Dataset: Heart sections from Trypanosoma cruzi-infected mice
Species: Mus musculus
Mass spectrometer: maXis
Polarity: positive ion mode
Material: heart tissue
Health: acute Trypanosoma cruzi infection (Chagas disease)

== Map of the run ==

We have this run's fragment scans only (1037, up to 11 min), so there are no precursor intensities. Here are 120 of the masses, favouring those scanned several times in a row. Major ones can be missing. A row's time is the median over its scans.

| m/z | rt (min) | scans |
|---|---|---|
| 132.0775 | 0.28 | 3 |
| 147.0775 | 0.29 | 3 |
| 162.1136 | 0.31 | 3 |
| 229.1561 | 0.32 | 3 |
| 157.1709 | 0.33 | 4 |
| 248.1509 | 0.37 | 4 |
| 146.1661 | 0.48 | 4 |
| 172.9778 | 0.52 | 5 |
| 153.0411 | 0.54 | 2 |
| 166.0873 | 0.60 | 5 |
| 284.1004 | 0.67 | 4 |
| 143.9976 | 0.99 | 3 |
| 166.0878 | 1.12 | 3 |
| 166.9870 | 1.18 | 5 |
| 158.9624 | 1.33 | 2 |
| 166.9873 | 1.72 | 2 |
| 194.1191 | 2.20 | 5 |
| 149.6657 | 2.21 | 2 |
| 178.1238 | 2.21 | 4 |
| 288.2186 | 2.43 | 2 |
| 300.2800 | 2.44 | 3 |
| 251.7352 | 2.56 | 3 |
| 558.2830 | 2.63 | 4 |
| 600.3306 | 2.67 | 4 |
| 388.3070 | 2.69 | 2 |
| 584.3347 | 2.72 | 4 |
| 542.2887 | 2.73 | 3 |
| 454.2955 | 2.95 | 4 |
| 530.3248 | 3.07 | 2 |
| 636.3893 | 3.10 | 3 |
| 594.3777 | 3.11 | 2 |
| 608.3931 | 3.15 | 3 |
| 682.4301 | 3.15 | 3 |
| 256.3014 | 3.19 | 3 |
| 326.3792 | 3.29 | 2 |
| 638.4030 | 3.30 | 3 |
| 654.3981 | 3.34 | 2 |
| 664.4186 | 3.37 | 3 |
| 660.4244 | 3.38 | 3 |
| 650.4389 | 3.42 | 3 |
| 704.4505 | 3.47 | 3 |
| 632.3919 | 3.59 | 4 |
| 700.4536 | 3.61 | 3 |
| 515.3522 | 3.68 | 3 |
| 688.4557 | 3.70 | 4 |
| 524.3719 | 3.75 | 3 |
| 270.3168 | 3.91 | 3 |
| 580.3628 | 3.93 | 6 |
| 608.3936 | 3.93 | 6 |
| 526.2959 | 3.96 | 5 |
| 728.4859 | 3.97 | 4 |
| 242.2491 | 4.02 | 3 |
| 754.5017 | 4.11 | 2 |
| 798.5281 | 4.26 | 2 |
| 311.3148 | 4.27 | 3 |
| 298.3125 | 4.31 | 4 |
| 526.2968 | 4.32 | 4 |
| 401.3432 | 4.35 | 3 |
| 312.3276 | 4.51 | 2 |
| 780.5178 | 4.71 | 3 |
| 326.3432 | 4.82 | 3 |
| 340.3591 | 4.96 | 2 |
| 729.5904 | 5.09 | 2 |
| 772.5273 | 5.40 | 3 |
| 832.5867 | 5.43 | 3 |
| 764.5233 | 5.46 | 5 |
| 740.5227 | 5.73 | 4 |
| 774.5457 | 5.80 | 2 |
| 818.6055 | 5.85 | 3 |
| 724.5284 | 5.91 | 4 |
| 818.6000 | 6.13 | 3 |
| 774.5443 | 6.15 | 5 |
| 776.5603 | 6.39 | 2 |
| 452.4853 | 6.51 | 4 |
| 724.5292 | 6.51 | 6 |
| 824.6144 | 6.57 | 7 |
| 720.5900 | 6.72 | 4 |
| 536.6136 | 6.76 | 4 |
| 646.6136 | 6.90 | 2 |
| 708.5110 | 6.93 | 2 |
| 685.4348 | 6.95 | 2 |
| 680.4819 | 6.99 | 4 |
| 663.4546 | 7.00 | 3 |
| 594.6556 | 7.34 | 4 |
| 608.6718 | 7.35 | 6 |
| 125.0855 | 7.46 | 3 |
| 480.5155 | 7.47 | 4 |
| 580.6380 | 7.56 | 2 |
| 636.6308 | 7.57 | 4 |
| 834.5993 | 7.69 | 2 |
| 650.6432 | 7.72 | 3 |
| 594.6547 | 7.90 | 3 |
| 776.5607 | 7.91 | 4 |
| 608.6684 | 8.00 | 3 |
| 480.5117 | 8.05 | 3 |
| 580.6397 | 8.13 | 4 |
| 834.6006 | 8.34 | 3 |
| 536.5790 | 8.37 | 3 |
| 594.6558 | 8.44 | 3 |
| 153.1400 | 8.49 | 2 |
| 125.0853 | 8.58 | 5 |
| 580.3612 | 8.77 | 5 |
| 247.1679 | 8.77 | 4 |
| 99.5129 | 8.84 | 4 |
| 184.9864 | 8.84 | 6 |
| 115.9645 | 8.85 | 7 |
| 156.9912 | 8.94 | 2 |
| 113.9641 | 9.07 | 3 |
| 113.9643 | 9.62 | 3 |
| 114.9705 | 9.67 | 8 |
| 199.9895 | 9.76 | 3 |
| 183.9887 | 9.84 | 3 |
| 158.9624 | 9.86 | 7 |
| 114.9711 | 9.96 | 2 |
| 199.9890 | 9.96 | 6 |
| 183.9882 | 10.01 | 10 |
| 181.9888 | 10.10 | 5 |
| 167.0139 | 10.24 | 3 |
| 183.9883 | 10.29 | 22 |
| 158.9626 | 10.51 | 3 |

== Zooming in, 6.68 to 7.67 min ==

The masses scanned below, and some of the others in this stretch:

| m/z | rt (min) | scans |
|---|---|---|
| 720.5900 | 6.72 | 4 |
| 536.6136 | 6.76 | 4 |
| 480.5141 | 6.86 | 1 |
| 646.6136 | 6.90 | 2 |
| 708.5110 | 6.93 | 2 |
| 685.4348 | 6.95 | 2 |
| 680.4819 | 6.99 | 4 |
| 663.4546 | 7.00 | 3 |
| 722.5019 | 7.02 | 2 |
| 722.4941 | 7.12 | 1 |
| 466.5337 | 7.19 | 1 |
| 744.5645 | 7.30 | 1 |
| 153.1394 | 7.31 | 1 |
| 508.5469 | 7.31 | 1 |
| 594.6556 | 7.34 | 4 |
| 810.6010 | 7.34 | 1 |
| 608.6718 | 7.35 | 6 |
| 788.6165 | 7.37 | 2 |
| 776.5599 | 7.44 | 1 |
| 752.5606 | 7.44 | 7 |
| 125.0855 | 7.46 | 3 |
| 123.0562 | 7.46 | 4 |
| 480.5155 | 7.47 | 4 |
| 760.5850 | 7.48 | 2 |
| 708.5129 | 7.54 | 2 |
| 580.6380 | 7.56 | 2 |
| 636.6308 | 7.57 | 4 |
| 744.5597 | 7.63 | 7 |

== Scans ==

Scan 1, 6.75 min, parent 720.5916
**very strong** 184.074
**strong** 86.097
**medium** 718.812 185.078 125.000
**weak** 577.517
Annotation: ether phosphatidylcholine; PC O-32:0; C40H82NO7P; [M+H]+.
Assigned peaks:
- 86.097 = C5H12N+

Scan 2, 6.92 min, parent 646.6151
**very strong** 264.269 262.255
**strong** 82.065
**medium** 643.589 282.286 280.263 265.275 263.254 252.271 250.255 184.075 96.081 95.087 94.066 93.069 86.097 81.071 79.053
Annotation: Ion C42H80NO3+, likely [M+H]+ of C42H79NO3; structure open. Estimated probability 0.94.
Assigned peaks:
- 280.263 = C18H34NO+
- 264.269 = C18H34N+
- 262.255 = C18H32N+
- 252.271 = C17H34N+
- 250.255 = C17H32N+
- 96.081 = C6H10N+
- 95.087 = C7H11+
- 94.066 = C6H8N+
- 93.069 = C7H9+
- 86.097 = C5H12N+
- 82.065 = C5H8N+
- 81.071 = C6H9+
- 79.053 = C6H7+

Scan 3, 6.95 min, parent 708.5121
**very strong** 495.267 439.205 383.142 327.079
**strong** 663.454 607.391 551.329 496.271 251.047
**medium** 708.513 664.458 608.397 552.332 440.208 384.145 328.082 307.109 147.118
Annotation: Mass differences fit C2H7N to 663.454. By mass alone: 147.118 C11H15+. Tentative formulas, best first: C37H76NO7P2+, score 0.09.

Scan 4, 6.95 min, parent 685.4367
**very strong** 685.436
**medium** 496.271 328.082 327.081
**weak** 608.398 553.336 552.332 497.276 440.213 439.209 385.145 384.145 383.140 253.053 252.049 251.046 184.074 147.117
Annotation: No annotation.

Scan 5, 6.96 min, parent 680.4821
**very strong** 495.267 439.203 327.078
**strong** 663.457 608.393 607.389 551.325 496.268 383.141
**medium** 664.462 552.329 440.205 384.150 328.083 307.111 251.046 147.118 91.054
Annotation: Ion formula probably C42H67NO4P+. Estimated probability 0.85.
Assigned peaks:
- 663.457 = C42H64O4P+ loss of NH3
- 608.393 = C37H55NO4P+ loss of C5H12
- 607.389 = C38H56O4P+ loss of C4H11N
- 495.267 = C30H40O4P+ loss of C12H27N
- 439.203 = C26H32O4P+
- 383.141 = C22H24O4P+
- 327.078 = C18H16O4P+
- 251.046 = C12H12O4P+
- 147.118 = C11H15+
- 91.054 = C7H7+

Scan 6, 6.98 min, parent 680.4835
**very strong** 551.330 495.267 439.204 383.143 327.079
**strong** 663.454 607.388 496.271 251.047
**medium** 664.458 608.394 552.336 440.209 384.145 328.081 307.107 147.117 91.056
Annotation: Likely Tris(2,4-di-tert-butylphenyl)phosphate, CC(C)(C)c1ccc(OP(=O)(Oc2ccc(C(C)(C)C)cc2C(C)(C)C)Oc2ccc(C(C)(C)C)cc2C(C)(C)C)c(C(C)(C)C)c1 (C42H63O4P, [M+NH4]+). Estimated probability 0.71.
Ranked candidates for C42H63O4P [M+NH4]+:
- Tris(2,4-di-tert-butylphenyl)phosphate, CC(C)(C)c1ccc(OP(=O)(Oc2ccc(C(C)(C)C)cc2C(C)(C)C)Oc2ccc(C(C)(C)C)cc2C(C)(C)C)c(C(C)(C)C)c1, p=0.71
- other, p=0.29
Assigned peaks:
- 663.454 = C42H64O4P+ loss of NH3
- 607.388 = C38H56O4P+ loss of C4H11N
- 551.330 = C34H48O4P+ loss of C8H19N
- 495.267 = C30H40O4P+ loss of C12H27N
- 439.204 = C26H32O4P+
- 383.143 = C22H24O4P+
- 251.047 = C12H12O4P+
- 147.117 = C11H15+
- 91.056 = C7H7+

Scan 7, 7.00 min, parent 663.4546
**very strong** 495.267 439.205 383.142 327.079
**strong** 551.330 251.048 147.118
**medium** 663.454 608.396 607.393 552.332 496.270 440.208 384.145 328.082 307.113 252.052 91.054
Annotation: Appears at about the same time as scan 6, and the two masses fit one molecule, C42H63O4P, as [M+NH4]+ there and [M+H]+ here. Tentative: Tris(2,4-di-tert-butylphenyl)phosphate (C42H63O4P, [M+H]+), CC(C)(C)c1ccc(OP(=O)(Oc2ccc(C(C)(C)C)cc2C(C)(C)C)Oc2ccc(C(C)(C)C)cc2C(C)(C)C)c(C(C)(C)C)c1, or a close isomer.
Assigned peaks:
- 663.454 = C42H64O4P+ precursor
- 607.393 = C38H56O4P+ loss of C4H8
- 551.330 = C34H48O4P+ loss of C8H16
- 495.267 = C30H40O4P+ loss of C12H24
- 439.205 = C26H32O4P+
- 383.142 = C22H24O4P+

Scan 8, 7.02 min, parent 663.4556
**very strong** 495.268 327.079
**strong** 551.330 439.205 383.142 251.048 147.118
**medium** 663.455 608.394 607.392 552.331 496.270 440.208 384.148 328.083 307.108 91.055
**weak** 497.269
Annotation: Elutes with scan 6, and the two masses fit one molecule, C42H63O4P, as [M+NH4]+ there and [M+H]+ here. C42H63O4P, [M+H]+: Tris(2,4-di-tert-butylphenyl)phosphate or an isomer (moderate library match). CC(C)(C)c1ccc(OP(=O)(Oc2ccc(C(C)(C)C)cc2C(C)(C)C)Oc2ccc(C(C)(C)C)cc2C(C)(C)C)c(C(C)(C)C)c1.
Assigned peaks:
- 663.455 = C42H64O4P+ precursor
- 607.392 = C38H56O4P+ loss of C4H8
- 551.330 = C34H48O4P+ loss of C8H16
- 495.268 = C30H40O4P+ loss of C12H24
- 439.205 = C26H32O4P+
- 383.142 = C22H24O4P+

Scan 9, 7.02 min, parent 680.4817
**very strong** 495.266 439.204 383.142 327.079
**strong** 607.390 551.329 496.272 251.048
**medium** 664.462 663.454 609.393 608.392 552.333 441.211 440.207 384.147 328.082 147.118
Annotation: Likely Tris(2,4-di-tert-butylphenyl)phosphate, CC(C)(C)c1ccc(OP(=O)(Oc2ccc(C(C)(C)C)cc2C(C)(C)C)Oc2ccc(C(C)(C)C)cc2C(C)(C)C)c(C(C)(C)C)c1 (C42H63O4P, [M+NH4]+). Estimated probability 0.71.
Ranked candidates for C42H63O4P [M+NH4]+:
- Tris(2,4-di-tert-butylphenyl)phosphate, CC(C)(C)c1ccc(OP(=O)(Oc2ccc(C(C)(C)C)cc2C(C)(C)C)Oc2ccc(C(C)(C)C)cc2C(C)(C)C)c(C(C)(C)C)c1, p=0.71
- other, p=0.29
Assigned peaks:
- 663.454 = C42H64O4P+ loss of NH3
- 607.390 = C38H56O4P+ loss of C4H11N
- 551.329 = C34H48O4P+ loss of C8H19N
- 495.266 = C30H40O4P+ loss of C12H27N
- 439.204 = C26H32O4P+
- 383.142 = C22H24O4P+
- 147.118 = C11H15+

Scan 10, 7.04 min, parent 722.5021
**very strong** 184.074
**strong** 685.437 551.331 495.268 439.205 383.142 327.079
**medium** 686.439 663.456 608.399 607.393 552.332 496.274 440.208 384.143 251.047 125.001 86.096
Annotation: Ion formula probably C37H73NO10P+. A better scan would help confirm this.

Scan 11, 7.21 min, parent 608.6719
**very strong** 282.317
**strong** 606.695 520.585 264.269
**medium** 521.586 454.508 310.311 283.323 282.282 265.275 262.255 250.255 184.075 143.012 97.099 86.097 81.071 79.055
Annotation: Composition C41H86NO+; not identified further. Estimated probability 0.93.
Assigned peaks:
- 520.585 = C36H74N+ loss of C5H12O
- 282.317 = C19H40N+
- 86.097 = C5H12N+
- 81.071 = C6H9+

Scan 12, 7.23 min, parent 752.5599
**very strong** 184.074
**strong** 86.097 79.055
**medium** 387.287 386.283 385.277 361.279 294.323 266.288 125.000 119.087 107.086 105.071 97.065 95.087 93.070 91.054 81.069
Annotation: Ion formula probably C43H79NO7P+.
Assigned peaks:
- 387.287 = C25H39O3+
- 385.277 = C25H37O3+
- 119.087 = C9H11+
- 107.086 = C8H11+
- 105.071 = C8H9+
- 97.065 = C6H9O+
- 95.087 = C7H11+
- 93.070 = C7H9+
- 91.054 = C7H7+
- 86.097 = C5H12N+
- 81.069 = C6H9+
- 79.055 = C6H7+

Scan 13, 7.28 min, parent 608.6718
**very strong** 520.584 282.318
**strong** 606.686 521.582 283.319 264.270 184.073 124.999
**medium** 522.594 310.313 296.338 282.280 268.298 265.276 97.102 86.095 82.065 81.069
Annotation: By mass alone: 97.102 C7H13+, 86.095 C5H12N+, 82.065 C5H8N+.

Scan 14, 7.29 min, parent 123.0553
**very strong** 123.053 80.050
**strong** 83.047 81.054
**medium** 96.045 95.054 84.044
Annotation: Mass differences fit HCN to 96.045, HNCO to 80.050. By mass alone: 80.050 C5H6N+.

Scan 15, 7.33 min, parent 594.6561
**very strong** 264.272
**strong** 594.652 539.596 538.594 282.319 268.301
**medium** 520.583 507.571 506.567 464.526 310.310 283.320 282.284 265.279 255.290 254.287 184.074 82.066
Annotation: Mass differences fit C4H8 to 538.594. By mass alone: 82.066 C5H8N+.

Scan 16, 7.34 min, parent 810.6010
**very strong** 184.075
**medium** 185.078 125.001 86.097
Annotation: Level 3: PC 38:4 | C46H84NO8P | [M+H]+.
Assigned peaks:
- 86.097 = C5H12N+

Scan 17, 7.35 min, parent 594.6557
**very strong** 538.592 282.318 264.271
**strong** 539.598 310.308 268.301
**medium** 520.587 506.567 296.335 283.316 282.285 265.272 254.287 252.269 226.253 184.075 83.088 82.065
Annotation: Composition C40H84NO+; not identified further.

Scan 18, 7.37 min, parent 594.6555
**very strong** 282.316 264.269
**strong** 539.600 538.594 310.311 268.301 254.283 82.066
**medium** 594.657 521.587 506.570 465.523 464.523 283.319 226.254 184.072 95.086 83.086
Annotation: Composition C40H84NO+; not identified further. A better scan would help confirm this. Estimated probability 0.93.
Assigned peaks:
- 594.657 = C40H84NO+ precursor
- 538.594 = C36H76NO+ loss of C4H8
- 506.570 = C35H72N+ loss of C5H12O
- 464.523 = C32H66N+ loss of C8H18O
- 282.316 = C19H40N+
- 268.301 = C18H38N+
- 254.283 = C17H36N+
- 226.254 = C15H32N+
- 95.086 = C7H11+
- 83.086 = C6H11+

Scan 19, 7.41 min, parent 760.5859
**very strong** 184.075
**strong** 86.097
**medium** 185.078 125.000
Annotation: Fragments are those of a phosphatidylcholine. Mass fits PC 34:1, C42H82NO8P, as [M+H]+.
Assigned peaks:
- 86.097 = C5H12N+

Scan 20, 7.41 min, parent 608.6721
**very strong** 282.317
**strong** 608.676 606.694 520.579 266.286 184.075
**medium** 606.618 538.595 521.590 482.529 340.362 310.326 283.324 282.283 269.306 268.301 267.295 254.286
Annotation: Ion formula probably C41H86NO+. A better scan would help confirm this. Estimated probability 0.78.
Assigned peaks:
- 608.676 = C41H86NO+ precursor
- 538.595 = C36H76NO+ loss of C5H10
- 520.579 = C36H74N+ loss of C5H12O
- 482.529 = C32H68NO+ loss of C9H18
- 282.317 = C19H40N+
- 268.301 = C18H38N+
- 266.286 = C18H36N+
- 254.286 = C17H36N+

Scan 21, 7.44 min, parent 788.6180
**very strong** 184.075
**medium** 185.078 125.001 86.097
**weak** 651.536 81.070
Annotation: Level 3: PC 36:1 | C44H86NO8P | [M+H]+. Sum composition; the individual chains are not resolved.
Assigned peaks:
- 86.097 = C5H12N+

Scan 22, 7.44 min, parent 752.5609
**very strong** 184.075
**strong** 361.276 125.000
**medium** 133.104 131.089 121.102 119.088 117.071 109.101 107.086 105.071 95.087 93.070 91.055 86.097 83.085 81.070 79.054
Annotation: Composition C43H79NO7P+; not identified further. A better scan would help confirm this. Estimated probability 0.98.
Assigned peaks:
- 361.276 = C23H37O3+
- 121.102 = C9H13+
- 117.071 = C9H9+
- 109.101 = C8H13+
- 107.086 = C8H11+
- 105.071 = C8H9+
- 95.087 = C7H11+
- 93.070 = C7H9+
- 91.055 = C7H7+
- 86.097 = C5H12N+
- 83.085 = C6H11+
- 81.070 = C6H9+
- 79.054 = C6H7+

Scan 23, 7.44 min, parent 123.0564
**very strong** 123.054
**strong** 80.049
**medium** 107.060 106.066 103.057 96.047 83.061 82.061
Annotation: Ion formula probably C6H7N2O+. A better scan would help confirm this. Estimated probability 0.74.
Ranked candidates for C6H6N2O [M+H]+:
- Nicotinamide, NC(=O)c1cccnc1, p=0.36
- Isonicotinamide, NC(=O)c1ccncc1, p=0.09
- 5H-imidazo[2,1-b][1,3]oxazine, C1=COc2nccn2C1, p=0.05
- other, p=0.50
Assigned peaks:
- 123.054 = C6H7N2O+ precursor
- 80.049 = C5H6N+ loss of HNCO

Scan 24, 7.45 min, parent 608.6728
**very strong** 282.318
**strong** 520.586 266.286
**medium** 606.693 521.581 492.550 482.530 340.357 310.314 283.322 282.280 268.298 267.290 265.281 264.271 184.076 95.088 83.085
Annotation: Composition C41H86NO+; not identified further. Estimated probability 0.97.
Assigned peaks:
- 520.586 = C36H74N+ loss of C5H12O
- 492.550 = C34H70N+ loss of C7H16O
- 482.530 = C32H68NO+ loss of C9H18
- 340.357 = C22H46NO+
- 282.318 = C19H40N+
- 266.286 = C18H36N+
- 83.085 = C6H11+

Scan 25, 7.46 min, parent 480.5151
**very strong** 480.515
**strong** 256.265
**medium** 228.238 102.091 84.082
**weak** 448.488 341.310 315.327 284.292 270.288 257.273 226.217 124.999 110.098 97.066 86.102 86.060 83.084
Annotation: Ion C32H66NO+, likely [M+H]+ of C32H65NO; structure open. Estimated probability 0.75.
Ranked candidates for C32H65NO [M+H]+:
- N-hexadecylhexadecanamide, CCCCCCCCCCCCCCCCNC(=O)CCCCCCCCCCCCCCC, p=0.41
- N-octadecyltetradecanamide, CCCCCCCCCCCCCCCCCCNC(=O)CCCCCCCCCCCCC, p=0.14
- other, p=0.45
Assigned peaks:
- 480.515 = C32H66NO+ precursor
- 448.488 = C31H62N+ loss of CH4O
- 256.265 = C16H34NO+
- 226.217 = C14H28NO+
- 110.098 = C7H12N+
- 102.091 = C5H12NO+
- 97.066 = C6H9O+
- 86.060 = C4H8NO+
- 84.082 = C5H10N+

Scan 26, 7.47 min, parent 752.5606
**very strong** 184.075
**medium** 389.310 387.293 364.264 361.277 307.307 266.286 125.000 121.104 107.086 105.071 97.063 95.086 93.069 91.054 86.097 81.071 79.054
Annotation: Composition C43H79NO7P+; not identified further. A better scan would help confirm this. Estimated probability 0.95.
Assigned peaks:
- 266.286 = C18H36N+
- 107.086 = C8H11+
- 105.071 = C8H9+
- 95.086 = C7H11+
- 93.069 = C7H9+
- 91.054 = C7H7+
- 86.097 = C5H12N+
- 81.071 = C6H9+
- 79.054 = C6H7+

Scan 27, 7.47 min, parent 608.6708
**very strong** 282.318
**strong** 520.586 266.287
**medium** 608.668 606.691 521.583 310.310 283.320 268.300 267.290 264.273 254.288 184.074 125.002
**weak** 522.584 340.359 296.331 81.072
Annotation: Ion formula probably C41H86NO+. A better scan would help confirm this. Estimated probability 0.81.
Assigned peaks:
- 608.668 = C41H86NO+ precursor
- 520.586 = C36H74N+ loss of C5H12O
- 340.359 = C22H46NO+
- 296.331 = C20H42N+
- 282.318 = C19H40N+
- 268.300 = C18H38N+

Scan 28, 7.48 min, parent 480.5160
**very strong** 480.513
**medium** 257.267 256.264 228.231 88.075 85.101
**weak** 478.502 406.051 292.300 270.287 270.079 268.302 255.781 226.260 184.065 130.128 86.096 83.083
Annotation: Ion formula probably C32H66NO+. Estimated probability 0.58.
Assigned peaks:
- 480.513 = C32H66NO+ precursor
- 268.302 = C18H38N+
- 256.264 = C16H34NO+
- 228.231 = C14H30NO+
- 88.075 = C4H10NO+
- 86.096 = C5H12N+
- 85.101 = C6H13+

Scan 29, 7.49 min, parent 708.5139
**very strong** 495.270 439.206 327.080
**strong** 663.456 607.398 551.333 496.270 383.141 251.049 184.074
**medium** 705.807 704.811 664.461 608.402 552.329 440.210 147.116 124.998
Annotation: Mass differences fit C2H7N to 663.456.

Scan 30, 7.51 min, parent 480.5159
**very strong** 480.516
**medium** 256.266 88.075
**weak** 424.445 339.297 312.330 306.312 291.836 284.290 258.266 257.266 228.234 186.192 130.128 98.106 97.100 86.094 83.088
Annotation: Ion formula probably C32H66NO+. Estimated probability 0.59.
Assigned peaks:
- 480.516 = C32H66NO+ precursor
- 256.266 = C16H34NO+
- 228.234 = C14H30NO+
- 97.100 = C7H13+
- 88.075 = C4H10NO+

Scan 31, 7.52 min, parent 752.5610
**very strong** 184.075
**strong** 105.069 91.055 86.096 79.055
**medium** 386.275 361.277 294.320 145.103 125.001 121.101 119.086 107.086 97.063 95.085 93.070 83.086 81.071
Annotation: Ion formula probably C43H79NO7P+. Estimated probability 0.75.
Assigned peaks:
- 361.277 = C23H37O3+
- 121.101 = C9H13+
- 119.086 = C9H11+
- 107.086 = C8H11+
- 105.069 = C8H9+
- 95.085 = C7H11+
- 93.070 = C7H9+
- 91.055 = C7H7+
- 86.096 = C5H12N+
- 83.086 = C6H11+
- 81.071 = C6H9+
- 79.055 = C6H7+

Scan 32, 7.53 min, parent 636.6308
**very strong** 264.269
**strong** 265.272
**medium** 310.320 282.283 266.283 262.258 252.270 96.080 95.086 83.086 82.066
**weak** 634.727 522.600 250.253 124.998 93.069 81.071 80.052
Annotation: Fragments are those of a ceramide. Mass fits Cer 18:1;O2/23:0, C41H81NO3, as [M+H]+.
Assigned peaks:
- 522.600 = C36H76N+ loss of C5H6O3
- 266.283 = C18H36N+
- 264.269 = C18H34N+
- 252.270 = C17H34N+
- 250.253 = C17H32N+
- 96.080 = C6H10N+
- 95.086 = C7H11+
- 93.069 = C7H9+
- 83.086 = C6H11+
- 82.066 = C5H8N+

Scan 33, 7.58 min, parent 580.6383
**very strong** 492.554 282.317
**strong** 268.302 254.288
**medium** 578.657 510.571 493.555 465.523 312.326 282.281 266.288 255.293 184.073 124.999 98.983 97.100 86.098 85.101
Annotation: Ion formula probably C39H82NO+. Estimated probability 0.81.
Assigned peaks:
- 492.554 = C34H70N+ loss of C5H12O
- 312.326 = C20H42NO+
- 282.317 = C19H40N+
- 268.302 = C18H38N+
- 85.101 = C6H13+

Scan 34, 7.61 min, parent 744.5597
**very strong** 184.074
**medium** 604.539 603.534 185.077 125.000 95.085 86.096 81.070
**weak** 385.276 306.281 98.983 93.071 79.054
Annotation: Composition C41H79NO8P+; not identified further. Estimated probability 0.92. Likely class: Glycerophospholipids. A better scan would help confirm this.
Assigned peaks:
- 603.534 = C39H71O4+ loss of C2H8NO4P
- 385.276 = C25H37O3+
- 95.085 = C7H11+
- 93.071 = C7H9+
- 86.096 = C5H12N+
- 81.070 = C6H9+
- 79.054 = C6H7+

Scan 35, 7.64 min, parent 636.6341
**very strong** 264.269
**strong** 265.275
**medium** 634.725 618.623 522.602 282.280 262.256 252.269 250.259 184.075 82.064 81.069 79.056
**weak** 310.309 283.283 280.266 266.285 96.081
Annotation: Tentatively the lipid Cer 41:1;O2 (C41H81NO3, [M+H]+). Estimated probability 0.58.
Assigned peaks:
- 618.623 = C41H80NO2+ loss of H2O
- 522.602 = C36H76N+ loss of C5H6O3
- 310.309 = C20H40NO+
- 282.280 = C18H36NO+
- 266.285 = C18H36N+
- 264.269 = C18H34N+
- 252.269 = C17H34N+
- 82.064 = C5H8N+
- 81.069 = C6H9+
- 79.056 = C6H7+

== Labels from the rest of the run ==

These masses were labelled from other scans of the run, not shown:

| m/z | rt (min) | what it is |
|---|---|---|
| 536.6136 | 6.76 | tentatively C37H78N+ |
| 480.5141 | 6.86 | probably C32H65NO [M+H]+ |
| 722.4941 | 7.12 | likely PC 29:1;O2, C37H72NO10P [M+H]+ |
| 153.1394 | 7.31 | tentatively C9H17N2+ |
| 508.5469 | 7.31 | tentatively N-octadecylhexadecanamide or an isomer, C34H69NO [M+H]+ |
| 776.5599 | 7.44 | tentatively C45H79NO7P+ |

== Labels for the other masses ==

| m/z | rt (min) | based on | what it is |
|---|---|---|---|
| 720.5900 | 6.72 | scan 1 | PC O-32:0, C40H82NO7P [M+H]+ |
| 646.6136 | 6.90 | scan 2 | probably C42H79NO3 [M+H]+ |
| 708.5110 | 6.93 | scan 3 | not assigned |
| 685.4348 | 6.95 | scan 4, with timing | probably [M+Na]+ of the molecule that gives 680.4819 (likely Tris(2,4-di-tert-butylphenyl)phosphate), usually a lab contaminant |
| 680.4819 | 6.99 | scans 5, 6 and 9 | likely Tris(2,4-di-tert-butylphenyl)phosphate, C42H63O4P [M+NH4]+, usually a lab contaminant |
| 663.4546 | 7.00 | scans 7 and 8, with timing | probably [M+H]+ of the molecule that gives 680.4819 (likely Tris(2,4-di-tert-butylphenyl)phosphate), usually a lab contaminant |
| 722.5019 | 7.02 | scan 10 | tentatively C37H73NO10P+ |
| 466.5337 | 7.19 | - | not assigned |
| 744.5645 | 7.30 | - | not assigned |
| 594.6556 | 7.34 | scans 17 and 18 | probably C40H84NO+ |
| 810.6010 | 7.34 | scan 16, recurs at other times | PC 38:4, C46H84NO8P [M+H]+ (perhaps background, or a peak's tail) |
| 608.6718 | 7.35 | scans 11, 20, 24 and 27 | C41H86NO+ |
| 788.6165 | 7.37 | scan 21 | PC 36:1, C44H86NO8P [M+H]+ |
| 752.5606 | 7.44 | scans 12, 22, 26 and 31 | tentatively C43H79NO7P+ |
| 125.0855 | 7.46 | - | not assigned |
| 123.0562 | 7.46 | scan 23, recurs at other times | tentatively C6H7N2O+ (perhaps background, or a peak's tail) |
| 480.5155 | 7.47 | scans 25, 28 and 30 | probably C32H65NO [M+H]+ |
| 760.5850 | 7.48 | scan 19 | PC 34:1, C42H82NO8P [M+H]+ |
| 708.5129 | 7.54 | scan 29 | not assigned |
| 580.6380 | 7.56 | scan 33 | tentatively C39H82NO+ |
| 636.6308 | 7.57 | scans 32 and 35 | Cer 18:1;O2/23:0, C41H81NO3 [M+H]+ |
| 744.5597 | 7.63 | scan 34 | probably C41H79NO8P+ |

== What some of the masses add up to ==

- At 6.99 min, 3 masses probably come from one molecule, likely Tris(2,4-di-tert-butylphenyl)phosphate (C42H63O4P), usually a lab contaminant: 680.4819 [M+NH4]+, 663.4546 [M+H]+ and 685.4348 [M+Na]+.